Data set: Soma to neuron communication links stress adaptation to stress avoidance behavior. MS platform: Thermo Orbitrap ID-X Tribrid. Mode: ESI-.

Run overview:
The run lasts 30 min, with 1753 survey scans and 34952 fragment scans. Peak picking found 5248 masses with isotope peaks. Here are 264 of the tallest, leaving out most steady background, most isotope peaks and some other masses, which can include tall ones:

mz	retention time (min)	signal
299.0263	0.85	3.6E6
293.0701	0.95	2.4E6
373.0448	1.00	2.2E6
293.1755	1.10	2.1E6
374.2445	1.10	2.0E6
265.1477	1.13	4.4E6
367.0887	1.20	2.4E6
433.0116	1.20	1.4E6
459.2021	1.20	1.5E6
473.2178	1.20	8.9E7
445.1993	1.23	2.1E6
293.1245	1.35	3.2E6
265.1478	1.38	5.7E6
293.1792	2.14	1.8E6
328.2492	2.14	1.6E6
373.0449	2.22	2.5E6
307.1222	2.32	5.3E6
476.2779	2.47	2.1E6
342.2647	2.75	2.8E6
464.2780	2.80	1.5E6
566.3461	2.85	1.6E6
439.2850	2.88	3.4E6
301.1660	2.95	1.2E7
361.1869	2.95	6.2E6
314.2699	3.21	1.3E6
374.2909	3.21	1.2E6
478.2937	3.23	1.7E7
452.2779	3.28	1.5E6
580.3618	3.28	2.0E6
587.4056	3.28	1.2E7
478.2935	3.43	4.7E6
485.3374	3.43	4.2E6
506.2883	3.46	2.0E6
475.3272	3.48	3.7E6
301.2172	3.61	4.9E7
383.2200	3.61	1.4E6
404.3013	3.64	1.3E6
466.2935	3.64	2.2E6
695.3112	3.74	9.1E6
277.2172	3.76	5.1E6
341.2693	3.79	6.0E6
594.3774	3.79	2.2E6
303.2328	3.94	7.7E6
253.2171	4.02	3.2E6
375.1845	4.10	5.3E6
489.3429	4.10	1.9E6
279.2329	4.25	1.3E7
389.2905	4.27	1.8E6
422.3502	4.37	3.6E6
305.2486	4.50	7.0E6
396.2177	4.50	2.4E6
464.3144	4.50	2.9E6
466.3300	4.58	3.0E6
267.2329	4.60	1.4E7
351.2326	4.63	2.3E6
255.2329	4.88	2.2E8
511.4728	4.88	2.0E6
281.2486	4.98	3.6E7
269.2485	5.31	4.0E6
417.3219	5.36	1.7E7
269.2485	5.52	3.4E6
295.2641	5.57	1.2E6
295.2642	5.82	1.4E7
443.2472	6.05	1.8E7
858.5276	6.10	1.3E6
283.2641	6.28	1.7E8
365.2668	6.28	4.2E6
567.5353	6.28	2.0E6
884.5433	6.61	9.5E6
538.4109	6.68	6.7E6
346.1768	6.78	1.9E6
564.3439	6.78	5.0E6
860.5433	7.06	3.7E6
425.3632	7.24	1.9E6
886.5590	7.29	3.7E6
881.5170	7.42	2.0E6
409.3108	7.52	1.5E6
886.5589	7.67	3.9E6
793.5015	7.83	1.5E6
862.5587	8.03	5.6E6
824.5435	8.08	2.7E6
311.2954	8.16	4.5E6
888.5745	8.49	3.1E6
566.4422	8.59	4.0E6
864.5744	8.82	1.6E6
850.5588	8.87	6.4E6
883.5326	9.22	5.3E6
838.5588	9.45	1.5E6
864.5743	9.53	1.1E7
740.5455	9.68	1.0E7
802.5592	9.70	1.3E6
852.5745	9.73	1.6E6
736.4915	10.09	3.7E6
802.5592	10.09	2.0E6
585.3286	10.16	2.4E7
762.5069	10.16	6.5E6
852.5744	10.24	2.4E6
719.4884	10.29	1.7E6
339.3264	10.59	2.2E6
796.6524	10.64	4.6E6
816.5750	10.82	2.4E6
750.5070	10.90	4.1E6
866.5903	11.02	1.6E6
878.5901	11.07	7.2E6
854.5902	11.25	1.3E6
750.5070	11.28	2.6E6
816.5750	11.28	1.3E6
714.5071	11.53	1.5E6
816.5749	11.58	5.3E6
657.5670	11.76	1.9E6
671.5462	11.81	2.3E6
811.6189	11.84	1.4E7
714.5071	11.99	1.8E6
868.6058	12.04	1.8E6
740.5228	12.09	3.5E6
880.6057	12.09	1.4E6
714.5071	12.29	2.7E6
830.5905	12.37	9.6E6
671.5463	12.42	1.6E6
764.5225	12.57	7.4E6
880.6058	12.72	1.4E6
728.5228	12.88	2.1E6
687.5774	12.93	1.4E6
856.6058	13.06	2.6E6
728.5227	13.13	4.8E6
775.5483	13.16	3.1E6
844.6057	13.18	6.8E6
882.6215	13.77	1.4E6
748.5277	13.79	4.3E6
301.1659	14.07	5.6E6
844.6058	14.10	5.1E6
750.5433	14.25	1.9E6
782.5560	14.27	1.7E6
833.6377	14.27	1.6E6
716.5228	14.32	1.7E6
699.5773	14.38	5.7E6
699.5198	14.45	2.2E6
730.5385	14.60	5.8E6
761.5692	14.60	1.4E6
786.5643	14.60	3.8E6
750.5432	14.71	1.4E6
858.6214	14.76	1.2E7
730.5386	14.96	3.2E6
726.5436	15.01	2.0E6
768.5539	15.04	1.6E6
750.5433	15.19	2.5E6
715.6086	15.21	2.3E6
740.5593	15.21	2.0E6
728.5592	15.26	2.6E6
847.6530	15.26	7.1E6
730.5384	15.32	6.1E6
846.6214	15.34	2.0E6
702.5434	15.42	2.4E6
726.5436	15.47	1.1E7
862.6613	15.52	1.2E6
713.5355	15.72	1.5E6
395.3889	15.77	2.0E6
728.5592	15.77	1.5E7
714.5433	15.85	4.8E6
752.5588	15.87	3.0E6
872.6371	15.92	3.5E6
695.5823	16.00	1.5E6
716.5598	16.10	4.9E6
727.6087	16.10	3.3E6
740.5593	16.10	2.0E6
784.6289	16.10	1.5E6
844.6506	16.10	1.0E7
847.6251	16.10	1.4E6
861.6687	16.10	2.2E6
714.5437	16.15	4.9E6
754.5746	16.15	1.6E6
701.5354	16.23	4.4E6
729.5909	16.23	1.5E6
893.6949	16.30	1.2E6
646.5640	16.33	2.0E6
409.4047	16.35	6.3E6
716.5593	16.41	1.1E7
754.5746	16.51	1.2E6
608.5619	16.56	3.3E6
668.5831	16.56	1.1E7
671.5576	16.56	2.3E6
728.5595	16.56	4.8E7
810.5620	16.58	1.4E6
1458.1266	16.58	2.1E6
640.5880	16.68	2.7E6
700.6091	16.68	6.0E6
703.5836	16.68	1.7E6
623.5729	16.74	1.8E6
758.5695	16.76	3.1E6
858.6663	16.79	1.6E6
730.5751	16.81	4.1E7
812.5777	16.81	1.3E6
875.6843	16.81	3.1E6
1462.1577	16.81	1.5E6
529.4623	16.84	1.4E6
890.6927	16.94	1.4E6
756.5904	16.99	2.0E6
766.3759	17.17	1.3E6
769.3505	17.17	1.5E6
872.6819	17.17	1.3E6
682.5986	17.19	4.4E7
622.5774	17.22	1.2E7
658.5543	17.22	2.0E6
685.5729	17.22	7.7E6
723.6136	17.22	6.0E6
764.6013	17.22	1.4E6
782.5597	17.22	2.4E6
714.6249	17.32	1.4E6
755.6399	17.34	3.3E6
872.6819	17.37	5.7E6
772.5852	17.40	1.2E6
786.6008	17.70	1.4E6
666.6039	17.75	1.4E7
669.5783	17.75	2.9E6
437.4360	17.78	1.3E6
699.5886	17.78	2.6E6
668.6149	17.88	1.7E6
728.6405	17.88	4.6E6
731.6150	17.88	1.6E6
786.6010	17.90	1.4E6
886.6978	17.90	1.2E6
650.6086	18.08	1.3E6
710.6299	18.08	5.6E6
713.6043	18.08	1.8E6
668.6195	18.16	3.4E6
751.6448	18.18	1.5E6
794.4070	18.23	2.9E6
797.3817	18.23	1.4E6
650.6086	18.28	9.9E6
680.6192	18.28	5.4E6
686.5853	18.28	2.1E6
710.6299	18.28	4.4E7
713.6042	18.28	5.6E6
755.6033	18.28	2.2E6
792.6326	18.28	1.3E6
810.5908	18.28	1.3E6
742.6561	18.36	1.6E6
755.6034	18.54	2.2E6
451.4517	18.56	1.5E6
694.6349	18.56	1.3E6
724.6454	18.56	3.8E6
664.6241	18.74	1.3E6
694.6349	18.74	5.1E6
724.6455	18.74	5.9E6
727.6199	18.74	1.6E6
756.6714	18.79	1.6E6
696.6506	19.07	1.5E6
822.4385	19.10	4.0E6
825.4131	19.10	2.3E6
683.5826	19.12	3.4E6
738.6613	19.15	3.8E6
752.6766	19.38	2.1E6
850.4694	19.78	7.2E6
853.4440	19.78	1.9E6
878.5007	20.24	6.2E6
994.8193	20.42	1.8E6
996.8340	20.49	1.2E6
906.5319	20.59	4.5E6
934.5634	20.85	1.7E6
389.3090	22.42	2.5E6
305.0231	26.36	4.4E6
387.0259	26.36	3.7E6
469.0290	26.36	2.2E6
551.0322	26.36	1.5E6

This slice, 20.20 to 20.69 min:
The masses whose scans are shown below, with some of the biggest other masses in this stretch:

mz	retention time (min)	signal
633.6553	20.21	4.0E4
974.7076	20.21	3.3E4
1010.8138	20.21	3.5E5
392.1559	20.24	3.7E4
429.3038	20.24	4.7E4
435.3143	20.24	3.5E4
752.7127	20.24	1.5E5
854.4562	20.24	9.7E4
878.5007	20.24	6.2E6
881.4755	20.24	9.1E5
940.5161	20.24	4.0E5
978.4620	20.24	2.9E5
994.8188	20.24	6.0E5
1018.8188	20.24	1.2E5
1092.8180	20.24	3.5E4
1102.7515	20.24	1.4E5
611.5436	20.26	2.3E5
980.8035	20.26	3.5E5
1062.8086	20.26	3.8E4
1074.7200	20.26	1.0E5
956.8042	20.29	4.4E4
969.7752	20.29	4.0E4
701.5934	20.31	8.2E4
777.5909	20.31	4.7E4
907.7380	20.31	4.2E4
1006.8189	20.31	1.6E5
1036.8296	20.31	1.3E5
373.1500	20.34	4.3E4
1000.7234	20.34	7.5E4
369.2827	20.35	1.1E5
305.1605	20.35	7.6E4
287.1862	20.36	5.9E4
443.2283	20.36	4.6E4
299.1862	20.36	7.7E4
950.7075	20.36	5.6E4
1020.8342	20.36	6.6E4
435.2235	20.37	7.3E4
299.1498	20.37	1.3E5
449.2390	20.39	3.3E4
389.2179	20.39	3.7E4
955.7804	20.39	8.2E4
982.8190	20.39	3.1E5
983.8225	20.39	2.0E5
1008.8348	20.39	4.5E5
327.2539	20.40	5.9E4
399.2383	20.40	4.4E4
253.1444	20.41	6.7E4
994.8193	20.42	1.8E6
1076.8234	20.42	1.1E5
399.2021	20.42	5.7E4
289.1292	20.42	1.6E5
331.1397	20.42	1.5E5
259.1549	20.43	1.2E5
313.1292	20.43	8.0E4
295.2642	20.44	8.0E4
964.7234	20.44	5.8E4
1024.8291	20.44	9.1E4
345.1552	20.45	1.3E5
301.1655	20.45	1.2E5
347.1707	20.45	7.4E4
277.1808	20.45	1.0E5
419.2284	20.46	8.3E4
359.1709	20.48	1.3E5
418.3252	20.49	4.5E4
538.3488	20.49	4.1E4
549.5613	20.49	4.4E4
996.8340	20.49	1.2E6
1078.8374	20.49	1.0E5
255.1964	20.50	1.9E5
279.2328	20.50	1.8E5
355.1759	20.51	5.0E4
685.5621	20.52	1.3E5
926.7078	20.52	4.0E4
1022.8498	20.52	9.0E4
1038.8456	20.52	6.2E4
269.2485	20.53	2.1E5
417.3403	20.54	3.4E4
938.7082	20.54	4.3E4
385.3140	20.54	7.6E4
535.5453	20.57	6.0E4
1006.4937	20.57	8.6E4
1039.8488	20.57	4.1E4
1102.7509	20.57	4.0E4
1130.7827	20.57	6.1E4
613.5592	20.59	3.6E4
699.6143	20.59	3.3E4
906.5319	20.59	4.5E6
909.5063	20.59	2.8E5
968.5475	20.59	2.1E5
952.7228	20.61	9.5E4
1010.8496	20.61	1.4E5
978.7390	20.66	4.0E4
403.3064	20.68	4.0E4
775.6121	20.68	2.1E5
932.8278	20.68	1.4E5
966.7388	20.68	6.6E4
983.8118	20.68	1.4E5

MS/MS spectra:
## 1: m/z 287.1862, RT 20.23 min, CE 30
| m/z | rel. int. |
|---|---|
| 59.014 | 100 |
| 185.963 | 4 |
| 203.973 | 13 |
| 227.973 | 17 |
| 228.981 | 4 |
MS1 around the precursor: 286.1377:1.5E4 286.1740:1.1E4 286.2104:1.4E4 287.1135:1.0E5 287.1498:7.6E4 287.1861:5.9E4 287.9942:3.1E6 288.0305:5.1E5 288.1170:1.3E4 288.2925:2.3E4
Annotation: Composition C15H27O5-; not identified further. This ion alone may not settle the call. (p = 0.91).
Peaks:
m/z 59.014 C2H3O2-

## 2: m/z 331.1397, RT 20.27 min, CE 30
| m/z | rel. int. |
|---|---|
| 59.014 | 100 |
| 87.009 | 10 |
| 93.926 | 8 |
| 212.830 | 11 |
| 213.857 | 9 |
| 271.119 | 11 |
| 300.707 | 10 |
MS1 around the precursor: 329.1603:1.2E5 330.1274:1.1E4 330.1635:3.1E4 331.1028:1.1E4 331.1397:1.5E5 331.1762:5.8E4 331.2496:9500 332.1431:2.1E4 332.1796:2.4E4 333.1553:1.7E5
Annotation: Composition C15H23O8-; not identified further. (p = 0.99).
Peaks:
m/z 59.014 C2H3O2-
m/z 87.009 C3H3O3-
m/z 271.119 C13H19O6- (loss of C2H4O2)

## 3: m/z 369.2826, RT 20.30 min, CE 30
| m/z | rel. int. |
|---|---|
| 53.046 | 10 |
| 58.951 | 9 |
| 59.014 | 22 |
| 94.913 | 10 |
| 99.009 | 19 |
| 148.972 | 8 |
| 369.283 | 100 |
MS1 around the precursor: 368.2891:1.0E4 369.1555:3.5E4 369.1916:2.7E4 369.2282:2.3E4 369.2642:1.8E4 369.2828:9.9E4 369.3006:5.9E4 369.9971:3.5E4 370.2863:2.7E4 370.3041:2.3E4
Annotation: Tentative composition C22H41O2S-. May be an in-source fragment. The spectrum may be mixed.

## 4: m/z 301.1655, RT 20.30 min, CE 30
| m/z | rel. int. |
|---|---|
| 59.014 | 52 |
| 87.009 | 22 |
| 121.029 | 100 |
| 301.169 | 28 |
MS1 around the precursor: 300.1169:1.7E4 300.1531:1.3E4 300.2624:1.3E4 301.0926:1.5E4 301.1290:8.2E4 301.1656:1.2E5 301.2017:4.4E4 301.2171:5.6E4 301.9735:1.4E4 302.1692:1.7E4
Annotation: Composition C15H25O6-; not identified further. (p = 0.98).
Peaks:
m/z 59.014 C2H3O2-
m/z 87.009 C3H3O3-
m/z 121.029 C7H5O2-
m/z 301.169 C15H25O6- (precursor)

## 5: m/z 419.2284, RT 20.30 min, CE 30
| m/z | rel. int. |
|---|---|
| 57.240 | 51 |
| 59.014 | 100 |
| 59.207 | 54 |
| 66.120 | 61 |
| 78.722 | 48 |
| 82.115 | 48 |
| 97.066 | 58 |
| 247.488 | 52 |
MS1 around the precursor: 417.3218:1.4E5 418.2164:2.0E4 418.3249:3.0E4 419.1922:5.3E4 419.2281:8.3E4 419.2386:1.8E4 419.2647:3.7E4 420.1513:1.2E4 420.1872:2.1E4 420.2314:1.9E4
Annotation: Tentative composition C20H35O9-. Some main peaks are unassigned, so the spectrum may be mixed. The spectrum may be mixed.

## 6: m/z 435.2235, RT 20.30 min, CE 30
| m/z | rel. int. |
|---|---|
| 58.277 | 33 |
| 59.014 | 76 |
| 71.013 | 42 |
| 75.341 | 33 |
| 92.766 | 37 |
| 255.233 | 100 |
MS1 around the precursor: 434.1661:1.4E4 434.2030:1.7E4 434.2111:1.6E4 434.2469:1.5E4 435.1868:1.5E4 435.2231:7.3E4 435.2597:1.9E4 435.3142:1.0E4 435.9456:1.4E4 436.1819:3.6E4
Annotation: Tentative composition C20H35O10-. This ion alone may not settle the call. (p = 0.87).
Peaks:
m/z 59.014 C2H3O2-
m/z 71.013 C3H3O2-
m/z 255.233 C16H31O2- (loss of C4H4O8)

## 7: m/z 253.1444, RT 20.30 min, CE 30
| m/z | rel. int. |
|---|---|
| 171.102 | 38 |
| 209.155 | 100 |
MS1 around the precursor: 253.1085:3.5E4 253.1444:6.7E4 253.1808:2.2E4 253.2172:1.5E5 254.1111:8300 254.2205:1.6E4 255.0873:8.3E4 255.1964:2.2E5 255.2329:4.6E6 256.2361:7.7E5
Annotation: C14H21O4-; most likely C14H22O4 as [M-H]-. No structure assigned. (p = 0.79) The spectrum may be mixed.
Ranked candidates for C14H22O4 [M-H]-:
C=C1C(=O)OC(CCCCCCCC)C1C(=O)O (0.14)
none of these (0.86)
Peaks:
m/z 171.102 C9H15O3- (loss of C5H6O)
m/z 209.155 C13H21O2- (loss of CO2)

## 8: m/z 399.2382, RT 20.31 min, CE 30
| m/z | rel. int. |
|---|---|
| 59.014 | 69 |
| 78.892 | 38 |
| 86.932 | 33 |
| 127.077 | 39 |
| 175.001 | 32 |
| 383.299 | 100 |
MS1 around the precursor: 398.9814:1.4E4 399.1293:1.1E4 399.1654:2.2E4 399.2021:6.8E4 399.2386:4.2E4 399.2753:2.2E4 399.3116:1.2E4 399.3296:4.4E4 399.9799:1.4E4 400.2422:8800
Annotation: Tentative composition C21H35O7-. Some main peaks are unassigned, so the spectrum may be mixed. The spectrum may be mixed.

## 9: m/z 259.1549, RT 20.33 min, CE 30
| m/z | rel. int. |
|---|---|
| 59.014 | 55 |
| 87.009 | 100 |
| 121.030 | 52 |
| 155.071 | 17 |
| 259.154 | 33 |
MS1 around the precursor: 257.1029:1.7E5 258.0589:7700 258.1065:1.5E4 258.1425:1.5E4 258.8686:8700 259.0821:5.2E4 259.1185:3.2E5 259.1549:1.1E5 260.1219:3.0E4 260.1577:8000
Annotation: Composition C13H23O5-; not identified further. (p = 0.99).
Peaks:
m/z 59.014 C2H3O2-
m/z 87.009 C3H3O3- (loss of C10H20O2)
m/z 121.030 C7H5O2-
m/z 155.071 C8H11O3- (loss of C5H12O2)
m/z 259.154 C13H23O5- (precursor)

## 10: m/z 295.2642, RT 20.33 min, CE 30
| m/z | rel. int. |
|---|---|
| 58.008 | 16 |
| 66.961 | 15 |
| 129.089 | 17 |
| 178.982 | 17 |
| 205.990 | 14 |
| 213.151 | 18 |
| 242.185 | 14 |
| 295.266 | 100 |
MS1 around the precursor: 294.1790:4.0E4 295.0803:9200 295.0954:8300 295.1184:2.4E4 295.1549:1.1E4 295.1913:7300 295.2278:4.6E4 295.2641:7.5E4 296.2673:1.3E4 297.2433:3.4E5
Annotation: Tentative composition C19H35O2-. A better scan would help confirm this. The spectrum may be mixed.

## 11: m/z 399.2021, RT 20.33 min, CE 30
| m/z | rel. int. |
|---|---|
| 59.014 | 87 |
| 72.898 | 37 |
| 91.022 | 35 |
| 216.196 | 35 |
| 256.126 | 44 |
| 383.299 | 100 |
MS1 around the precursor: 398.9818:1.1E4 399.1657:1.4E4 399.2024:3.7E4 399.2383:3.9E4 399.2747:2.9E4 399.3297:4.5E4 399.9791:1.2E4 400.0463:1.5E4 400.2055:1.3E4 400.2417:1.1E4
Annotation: Tentative composition C20H31O8-. A better scan would help confirm this. Some main peaks are unassigned, so the spectrum may be mixed. The spectrum may be mixed.

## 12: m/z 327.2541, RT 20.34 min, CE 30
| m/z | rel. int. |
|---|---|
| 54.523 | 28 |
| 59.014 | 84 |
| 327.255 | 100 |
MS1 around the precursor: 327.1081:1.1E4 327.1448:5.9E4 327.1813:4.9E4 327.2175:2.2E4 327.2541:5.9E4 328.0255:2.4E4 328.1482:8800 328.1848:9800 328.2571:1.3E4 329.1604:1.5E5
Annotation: Composition C19H35O4-; not identified further. A better scan would help confirm this. (p = 0.95) The spectrum may be mixed.
Peaks:
m/z 59.014 C2H3O2-
m/z 327.255 C19H35O4- (precursor)

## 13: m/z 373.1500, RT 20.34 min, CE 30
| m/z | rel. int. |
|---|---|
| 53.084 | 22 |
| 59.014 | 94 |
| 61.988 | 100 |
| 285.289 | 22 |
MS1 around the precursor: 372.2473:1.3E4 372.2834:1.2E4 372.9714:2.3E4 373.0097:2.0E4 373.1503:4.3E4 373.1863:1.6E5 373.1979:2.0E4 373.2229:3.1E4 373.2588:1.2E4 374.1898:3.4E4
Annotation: Tentative composition C17H25O9-. This ion alone may not settle the call. Some main peaks are unassigned, so the spectrum may be mixed. The spectrum may be mixed.

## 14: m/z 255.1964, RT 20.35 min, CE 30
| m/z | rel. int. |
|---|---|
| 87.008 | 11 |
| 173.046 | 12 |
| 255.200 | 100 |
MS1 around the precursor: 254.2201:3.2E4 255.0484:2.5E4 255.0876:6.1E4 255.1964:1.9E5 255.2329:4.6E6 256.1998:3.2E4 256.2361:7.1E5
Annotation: Tentative composition C15H27O3-. The spectrum may be mixed.

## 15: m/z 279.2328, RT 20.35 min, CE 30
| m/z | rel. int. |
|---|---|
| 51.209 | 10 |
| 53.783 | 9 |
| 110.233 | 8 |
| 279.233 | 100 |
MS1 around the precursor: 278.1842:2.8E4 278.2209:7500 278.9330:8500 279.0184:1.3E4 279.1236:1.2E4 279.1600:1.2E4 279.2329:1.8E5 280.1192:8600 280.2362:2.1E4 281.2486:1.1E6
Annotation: Tentative composition C18H31O2-. A better scan would help confirm this.

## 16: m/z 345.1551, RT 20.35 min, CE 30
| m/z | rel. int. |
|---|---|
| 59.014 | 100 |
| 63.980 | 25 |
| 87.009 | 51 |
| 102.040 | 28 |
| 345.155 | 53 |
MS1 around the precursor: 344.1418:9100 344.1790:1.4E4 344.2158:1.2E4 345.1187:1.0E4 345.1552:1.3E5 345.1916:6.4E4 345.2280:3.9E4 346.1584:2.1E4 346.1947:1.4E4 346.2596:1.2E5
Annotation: Composition C16H25O8-; not identified further. (p = 0.91).
Peaks:
m/z 59.014 C2H3O2-
m/z 87.009 C3H3O3-
m/z 345.155 C16H25O8- (precursor)

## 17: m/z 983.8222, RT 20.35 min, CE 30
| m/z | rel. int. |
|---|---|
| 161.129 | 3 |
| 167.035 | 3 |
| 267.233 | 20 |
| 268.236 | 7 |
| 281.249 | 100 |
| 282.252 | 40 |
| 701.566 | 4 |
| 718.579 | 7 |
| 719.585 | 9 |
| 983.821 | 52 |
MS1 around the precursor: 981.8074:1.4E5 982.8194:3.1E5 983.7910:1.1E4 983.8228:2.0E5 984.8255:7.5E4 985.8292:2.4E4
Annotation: Tentatively the lipid PC 50:1 (C58H114NO8P, [M-H]-). The selected precursor is its M+1 isotope peak. (p = 0.64)

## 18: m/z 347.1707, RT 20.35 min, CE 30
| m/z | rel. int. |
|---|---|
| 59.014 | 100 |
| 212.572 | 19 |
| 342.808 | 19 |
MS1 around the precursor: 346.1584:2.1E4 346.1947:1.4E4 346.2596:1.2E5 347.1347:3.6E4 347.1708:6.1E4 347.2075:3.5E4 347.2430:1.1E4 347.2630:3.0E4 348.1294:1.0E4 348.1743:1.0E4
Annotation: Composition C16H27O8-; not identified further. A better scan would help confirm this. (p = 0.94) The spectrum may be mixed.
Peaks:
m/z 59.014 C2H3O2-

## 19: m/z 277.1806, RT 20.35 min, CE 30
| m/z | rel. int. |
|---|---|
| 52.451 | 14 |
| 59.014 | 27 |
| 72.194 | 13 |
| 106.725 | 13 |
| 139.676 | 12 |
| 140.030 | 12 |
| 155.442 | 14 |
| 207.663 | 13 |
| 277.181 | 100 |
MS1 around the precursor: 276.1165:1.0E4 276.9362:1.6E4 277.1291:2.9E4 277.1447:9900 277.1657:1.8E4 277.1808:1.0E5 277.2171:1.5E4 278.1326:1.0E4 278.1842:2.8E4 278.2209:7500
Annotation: Composition C17H25O3-; not identified further. A better scan would help confirm this.

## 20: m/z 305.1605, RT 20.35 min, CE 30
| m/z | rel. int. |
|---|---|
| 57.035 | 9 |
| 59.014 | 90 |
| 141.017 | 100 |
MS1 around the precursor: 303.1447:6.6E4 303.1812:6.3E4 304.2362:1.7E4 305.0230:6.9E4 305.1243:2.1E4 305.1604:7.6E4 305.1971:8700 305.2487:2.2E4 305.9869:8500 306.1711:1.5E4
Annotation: Tentative composition C14H25O7-. A better scan would help confirm this. The spectrum may be mixed.

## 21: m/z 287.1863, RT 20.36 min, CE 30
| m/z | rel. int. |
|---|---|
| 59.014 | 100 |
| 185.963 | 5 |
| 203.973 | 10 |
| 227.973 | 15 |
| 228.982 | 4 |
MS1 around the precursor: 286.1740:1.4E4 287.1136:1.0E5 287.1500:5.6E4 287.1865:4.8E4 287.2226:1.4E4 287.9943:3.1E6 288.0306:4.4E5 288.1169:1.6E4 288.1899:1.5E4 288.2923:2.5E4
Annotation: Tentative composition C15H27O5-. This ion alone may not settle the call. (p = 0.78) The spectrum may be mixed.
Peaks:
m/z 59.014 C2H3O2-

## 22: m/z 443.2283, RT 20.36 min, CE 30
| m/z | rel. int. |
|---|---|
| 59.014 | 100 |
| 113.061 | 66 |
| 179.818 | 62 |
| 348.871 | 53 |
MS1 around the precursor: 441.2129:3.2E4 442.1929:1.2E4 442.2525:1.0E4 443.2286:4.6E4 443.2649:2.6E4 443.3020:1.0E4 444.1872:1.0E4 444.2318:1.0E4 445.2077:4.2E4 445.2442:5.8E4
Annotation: Tentative composition C22H35O9-. This ion alone may not settle the call. (p = 0.73).
Peaks:
m/z 59.014 C2H3O2-
m/z 113.061 C6H9O2-

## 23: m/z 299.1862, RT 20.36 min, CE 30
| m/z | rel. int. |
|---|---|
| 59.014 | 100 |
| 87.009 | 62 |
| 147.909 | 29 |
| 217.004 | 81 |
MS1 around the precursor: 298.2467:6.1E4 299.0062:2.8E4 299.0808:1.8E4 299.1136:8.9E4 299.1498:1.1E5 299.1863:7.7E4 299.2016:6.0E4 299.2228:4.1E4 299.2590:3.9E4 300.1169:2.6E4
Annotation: Composition C16H27O5-; not identified further. (p = 0.92).
Peaks:
m/z 59.014 C2H3O2-
m/z 87.009 C3H3O3-

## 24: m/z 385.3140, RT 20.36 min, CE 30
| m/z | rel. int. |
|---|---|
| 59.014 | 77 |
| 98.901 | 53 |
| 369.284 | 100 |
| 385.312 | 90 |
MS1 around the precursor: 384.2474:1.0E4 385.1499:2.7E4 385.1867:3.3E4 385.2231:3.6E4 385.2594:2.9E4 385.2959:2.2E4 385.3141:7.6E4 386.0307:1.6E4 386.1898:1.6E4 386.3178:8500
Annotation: Tentative composition C23H45O2S-. A better scan would help confirm this. The spectrum may be mixed.

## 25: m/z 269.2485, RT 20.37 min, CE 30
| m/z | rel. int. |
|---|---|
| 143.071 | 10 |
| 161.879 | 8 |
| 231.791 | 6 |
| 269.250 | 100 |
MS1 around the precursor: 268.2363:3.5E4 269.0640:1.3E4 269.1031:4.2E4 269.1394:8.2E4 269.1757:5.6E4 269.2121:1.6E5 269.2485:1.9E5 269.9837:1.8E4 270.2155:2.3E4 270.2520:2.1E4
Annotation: Composition C17H33O2-; not identified further. A better scan would help confirm this. The spectrum may be mixed.

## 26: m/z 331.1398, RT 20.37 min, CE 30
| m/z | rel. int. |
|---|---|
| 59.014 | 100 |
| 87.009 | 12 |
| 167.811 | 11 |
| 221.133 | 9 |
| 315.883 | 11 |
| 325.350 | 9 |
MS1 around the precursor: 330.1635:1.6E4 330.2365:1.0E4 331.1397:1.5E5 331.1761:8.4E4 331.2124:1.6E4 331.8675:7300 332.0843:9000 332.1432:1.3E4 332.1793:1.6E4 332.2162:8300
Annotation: Tentative composition C15H23O8-. (p = 0.65).
Peaks:
m/z 59.014 C2H3O2-
m/z 87.009 C3H3O3-

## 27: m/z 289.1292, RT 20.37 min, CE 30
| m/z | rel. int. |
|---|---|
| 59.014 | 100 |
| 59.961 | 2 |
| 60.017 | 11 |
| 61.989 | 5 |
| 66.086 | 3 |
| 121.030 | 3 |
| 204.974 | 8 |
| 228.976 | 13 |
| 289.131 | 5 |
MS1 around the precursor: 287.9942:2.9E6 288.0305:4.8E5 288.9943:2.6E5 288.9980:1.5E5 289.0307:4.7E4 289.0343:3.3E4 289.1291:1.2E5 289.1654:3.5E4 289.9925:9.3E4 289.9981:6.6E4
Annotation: Composition C13H21O7-; not identified further. This ion alone may not settle the call. (p = 0.90).
Peaks:
m/z 59.014 C2H3O2-
m/z 289.131 C13H21O7- (precursor)

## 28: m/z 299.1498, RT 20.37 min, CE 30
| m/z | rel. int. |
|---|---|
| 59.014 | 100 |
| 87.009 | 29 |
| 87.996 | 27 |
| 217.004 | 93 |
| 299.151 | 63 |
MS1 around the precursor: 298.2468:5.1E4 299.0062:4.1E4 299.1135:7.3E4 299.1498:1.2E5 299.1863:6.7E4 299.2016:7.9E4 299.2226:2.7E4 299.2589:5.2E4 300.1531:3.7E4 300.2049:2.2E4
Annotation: Tentative composition C15H23O6-. A better scan would help confirm this. (p = 0.69) The spectrum may be mixed.
Peaks:
m/z 59.014 C2H3O2-
m/z 87.009 C3H3O3-
m/z 299.151 C15H23O6- (precursor)

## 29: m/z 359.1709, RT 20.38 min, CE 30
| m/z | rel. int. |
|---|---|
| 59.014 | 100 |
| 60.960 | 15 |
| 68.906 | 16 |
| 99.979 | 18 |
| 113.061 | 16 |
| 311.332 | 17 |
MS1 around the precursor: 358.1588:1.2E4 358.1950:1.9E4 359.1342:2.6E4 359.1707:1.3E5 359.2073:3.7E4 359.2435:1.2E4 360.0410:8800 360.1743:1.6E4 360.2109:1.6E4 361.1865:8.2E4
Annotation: Tentative composition C17H27O8-. A better scan would help confirm this. (p = 0.88).
Peaks:
m/z 59.014 C2H3O2-
m/z 99.979 C3O4-•
m/z 113.061 C6H9O2-

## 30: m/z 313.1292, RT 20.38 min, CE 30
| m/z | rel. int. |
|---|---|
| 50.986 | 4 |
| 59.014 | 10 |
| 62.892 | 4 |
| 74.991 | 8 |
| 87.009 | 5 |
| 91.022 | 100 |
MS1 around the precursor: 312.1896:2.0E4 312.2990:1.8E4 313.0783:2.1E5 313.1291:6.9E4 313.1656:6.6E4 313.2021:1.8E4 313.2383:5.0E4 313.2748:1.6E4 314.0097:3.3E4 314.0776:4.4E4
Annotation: Tentative composition C15H21O7-. This ion alone may not settle the call. Some main peaks are unassigned, so the spectrum may be mixed. The spectrum may be mixed.

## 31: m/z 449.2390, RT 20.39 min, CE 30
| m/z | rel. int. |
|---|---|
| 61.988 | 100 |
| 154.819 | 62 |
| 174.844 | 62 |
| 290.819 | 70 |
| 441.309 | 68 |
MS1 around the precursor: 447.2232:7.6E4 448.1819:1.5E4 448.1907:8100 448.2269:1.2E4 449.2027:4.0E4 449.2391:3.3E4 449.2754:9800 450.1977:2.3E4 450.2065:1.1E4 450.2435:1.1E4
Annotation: Tentative composition C21H37O10-. This ion alone may not settle the call. Some main peaks are unassigned, so the spectrum may be mixed. The spectrum may be mixed.

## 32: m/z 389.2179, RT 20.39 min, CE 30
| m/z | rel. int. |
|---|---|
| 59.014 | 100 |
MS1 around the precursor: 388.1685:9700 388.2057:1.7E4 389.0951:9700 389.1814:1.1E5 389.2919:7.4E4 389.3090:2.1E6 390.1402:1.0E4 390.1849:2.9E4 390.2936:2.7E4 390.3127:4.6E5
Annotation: Composition C19H33O8-; not identified further. (p = 0.95).
Peaks:
m/z 59.014 C2H3O2-

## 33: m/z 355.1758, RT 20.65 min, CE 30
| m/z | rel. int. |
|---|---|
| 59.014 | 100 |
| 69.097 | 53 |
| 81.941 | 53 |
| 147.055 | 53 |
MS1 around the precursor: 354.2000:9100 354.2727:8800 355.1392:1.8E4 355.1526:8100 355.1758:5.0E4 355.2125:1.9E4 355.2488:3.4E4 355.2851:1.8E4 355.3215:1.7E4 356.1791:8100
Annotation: Tentative composition C18H27O7-. This ion alone may not settle the call. Some main peaks are unassigned, so the spectrum may be mixed. The spectrum may be mixed.

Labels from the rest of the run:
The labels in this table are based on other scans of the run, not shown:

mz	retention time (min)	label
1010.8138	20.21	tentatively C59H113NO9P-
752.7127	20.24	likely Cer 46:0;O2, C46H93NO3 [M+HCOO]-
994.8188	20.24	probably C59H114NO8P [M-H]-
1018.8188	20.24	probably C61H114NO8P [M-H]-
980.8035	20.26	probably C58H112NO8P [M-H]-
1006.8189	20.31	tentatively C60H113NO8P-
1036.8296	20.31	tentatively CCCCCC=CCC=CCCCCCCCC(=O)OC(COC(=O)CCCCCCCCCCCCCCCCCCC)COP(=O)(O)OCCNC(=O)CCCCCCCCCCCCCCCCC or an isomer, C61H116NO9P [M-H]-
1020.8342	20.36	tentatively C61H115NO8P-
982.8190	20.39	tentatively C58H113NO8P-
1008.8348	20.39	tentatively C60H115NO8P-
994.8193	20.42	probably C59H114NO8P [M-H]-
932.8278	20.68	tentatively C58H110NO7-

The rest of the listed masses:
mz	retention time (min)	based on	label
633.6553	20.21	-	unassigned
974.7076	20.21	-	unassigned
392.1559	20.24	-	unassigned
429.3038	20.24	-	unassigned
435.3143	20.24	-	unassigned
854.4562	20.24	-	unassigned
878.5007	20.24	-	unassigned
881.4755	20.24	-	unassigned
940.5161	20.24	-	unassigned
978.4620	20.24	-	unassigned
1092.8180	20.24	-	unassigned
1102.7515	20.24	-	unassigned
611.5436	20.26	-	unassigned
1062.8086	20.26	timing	probably [M-H+HCOONa]- of the molecule that gives 994.8188 (C59H114NO8P)
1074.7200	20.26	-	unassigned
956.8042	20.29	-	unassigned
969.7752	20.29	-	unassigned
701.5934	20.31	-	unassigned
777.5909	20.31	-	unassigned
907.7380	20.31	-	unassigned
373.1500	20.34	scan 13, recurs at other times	tentatively C17H25O9- (the spectrum may be mixed) (perhaps background, or a peak's tail)
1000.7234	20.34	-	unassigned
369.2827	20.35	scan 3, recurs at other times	tentatively C22H41O2S- (the spectrum may be mixed) (perhaps background, or a peak's tail)
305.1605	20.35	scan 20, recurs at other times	tentatively C14H25O7- (the spectrum may be mixed) (perhaps background, or a peak's tail)
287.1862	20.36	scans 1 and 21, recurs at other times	probably C15H27O5- (perhaps background, or a peak's tail)
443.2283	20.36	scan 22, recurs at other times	tentatively C22H35O9- (perhaps background, or a peak's tail)
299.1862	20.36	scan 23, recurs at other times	C16H27O5- (perhaps background, or a peak's tail)
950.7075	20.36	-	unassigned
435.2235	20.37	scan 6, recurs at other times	tentatively C20H35O10- (perhaps background, or a peak's tail)
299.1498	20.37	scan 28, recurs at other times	tentatively C15H23O6- (the spectrum may be mixed) (perhaps background, or a peak's tail)
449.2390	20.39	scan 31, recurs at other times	tentatively C21H37O10- (the spectrum may be mixed) (perhaps background, or a peak's tail)
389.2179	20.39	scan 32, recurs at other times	C19H33O8- (perhaps background, or a peak's tail)
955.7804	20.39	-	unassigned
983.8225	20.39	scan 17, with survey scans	probably an isotope peak of 982.8190
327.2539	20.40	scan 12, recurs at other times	probably C19H35O4- (the spectrum may be mixed) (perhaps background, or a peak's tail)
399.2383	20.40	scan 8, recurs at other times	tentatively C21H35O7- (the spectrum may be mixed) (perhaps background, or a peak's tail)
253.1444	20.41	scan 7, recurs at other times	probably C14H22O4 [M-H]- (the spectrum may be mixed) (perhaps background, or a peak's tail)
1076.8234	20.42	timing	probably [M-H+CH3COONa]- of the molecule that gives 994.8193 (C59H114NO8P)
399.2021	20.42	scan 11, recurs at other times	tentatively C20H31O8- (the spectrum may be mixed) (perhaps background, or a peak's tail)
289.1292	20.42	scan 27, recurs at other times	probably C13H21O7- (perhaps background, or a peak's tail)
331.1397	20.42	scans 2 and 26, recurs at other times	C15H23O8- (perhaps background, or a peak's tail)
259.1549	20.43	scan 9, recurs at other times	C13H23O5- (perhaps background, or a peak's tail)
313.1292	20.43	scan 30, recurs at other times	tentatively C15H21O7- (the spectrum may be mixed) (perhaps background, or a peak's tail)
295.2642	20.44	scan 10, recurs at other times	tentatively C19H35O2- (the spectrum may be mixed) (perhaps background, or a peak's tail)
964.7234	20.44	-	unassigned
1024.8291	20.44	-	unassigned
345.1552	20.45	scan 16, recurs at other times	C16H25O8- (perhaps background, or a peak's tail)
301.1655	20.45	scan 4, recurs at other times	C15H25O6- (perhaps background, or a peak's tail)
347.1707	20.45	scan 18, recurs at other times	probably C16H27O8- (the spectrum may be mixed) (perhaps background, or a peak's tail)
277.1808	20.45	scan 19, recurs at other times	probably C17H25O3- (perhaps background, or a peak's tail)
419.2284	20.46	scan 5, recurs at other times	tentatively C20H35O9- (the spectrum may be mixed) (perhaps background, or a peak's tail)
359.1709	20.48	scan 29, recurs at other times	tentatively C17H27O8- (perhaps background, or a peak's tail)
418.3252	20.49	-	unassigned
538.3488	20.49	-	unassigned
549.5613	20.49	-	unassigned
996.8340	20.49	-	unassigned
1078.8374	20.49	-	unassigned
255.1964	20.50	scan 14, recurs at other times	tentatively C15H27O3- (the spectrum may be mixed) (perhaps background, or a peak's tail)
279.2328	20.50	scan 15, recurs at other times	tentatively C18H31O2- (perhaps background, or a peak's tail)
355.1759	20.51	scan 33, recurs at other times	tentatively C18H27O7- (the spectrum may be mixed) (perhaps background, or a peak's tail)
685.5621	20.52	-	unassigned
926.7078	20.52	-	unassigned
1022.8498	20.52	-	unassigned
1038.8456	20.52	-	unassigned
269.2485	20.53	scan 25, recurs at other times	probably C17H33O2- (the spectrum may be mixed) (perhaps background, or a peak's tail)
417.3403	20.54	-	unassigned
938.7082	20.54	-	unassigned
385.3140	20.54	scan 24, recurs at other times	tentatively C23H45O2S- (the spectrum may be mixed) (perhaps background, or a peak's tail)
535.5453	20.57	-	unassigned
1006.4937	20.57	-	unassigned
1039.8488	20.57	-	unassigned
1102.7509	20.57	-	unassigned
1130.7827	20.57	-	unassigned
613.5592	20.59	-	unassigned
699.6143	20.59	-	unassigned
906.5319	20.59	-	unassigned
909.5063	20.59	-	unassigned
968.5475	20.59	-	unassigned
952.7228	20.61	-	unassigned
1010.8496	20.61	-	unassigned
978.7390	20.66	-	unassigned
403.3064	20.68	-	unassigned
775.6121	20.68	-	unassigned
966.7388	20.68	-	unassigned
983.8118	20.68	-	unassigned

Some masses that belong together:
- At 20.24 min, 2 masses probably come from one molecule, C59H114NO8P: 994.8188 [M-H]- and 1062.8086 [M-H+HCOONa]-.
- At 20.42 min, 2 masses probably come from one molecule, C59H114NO8P: 994.8193 [M-H]- and 1076.8234 [M-H+CH3COONa]-.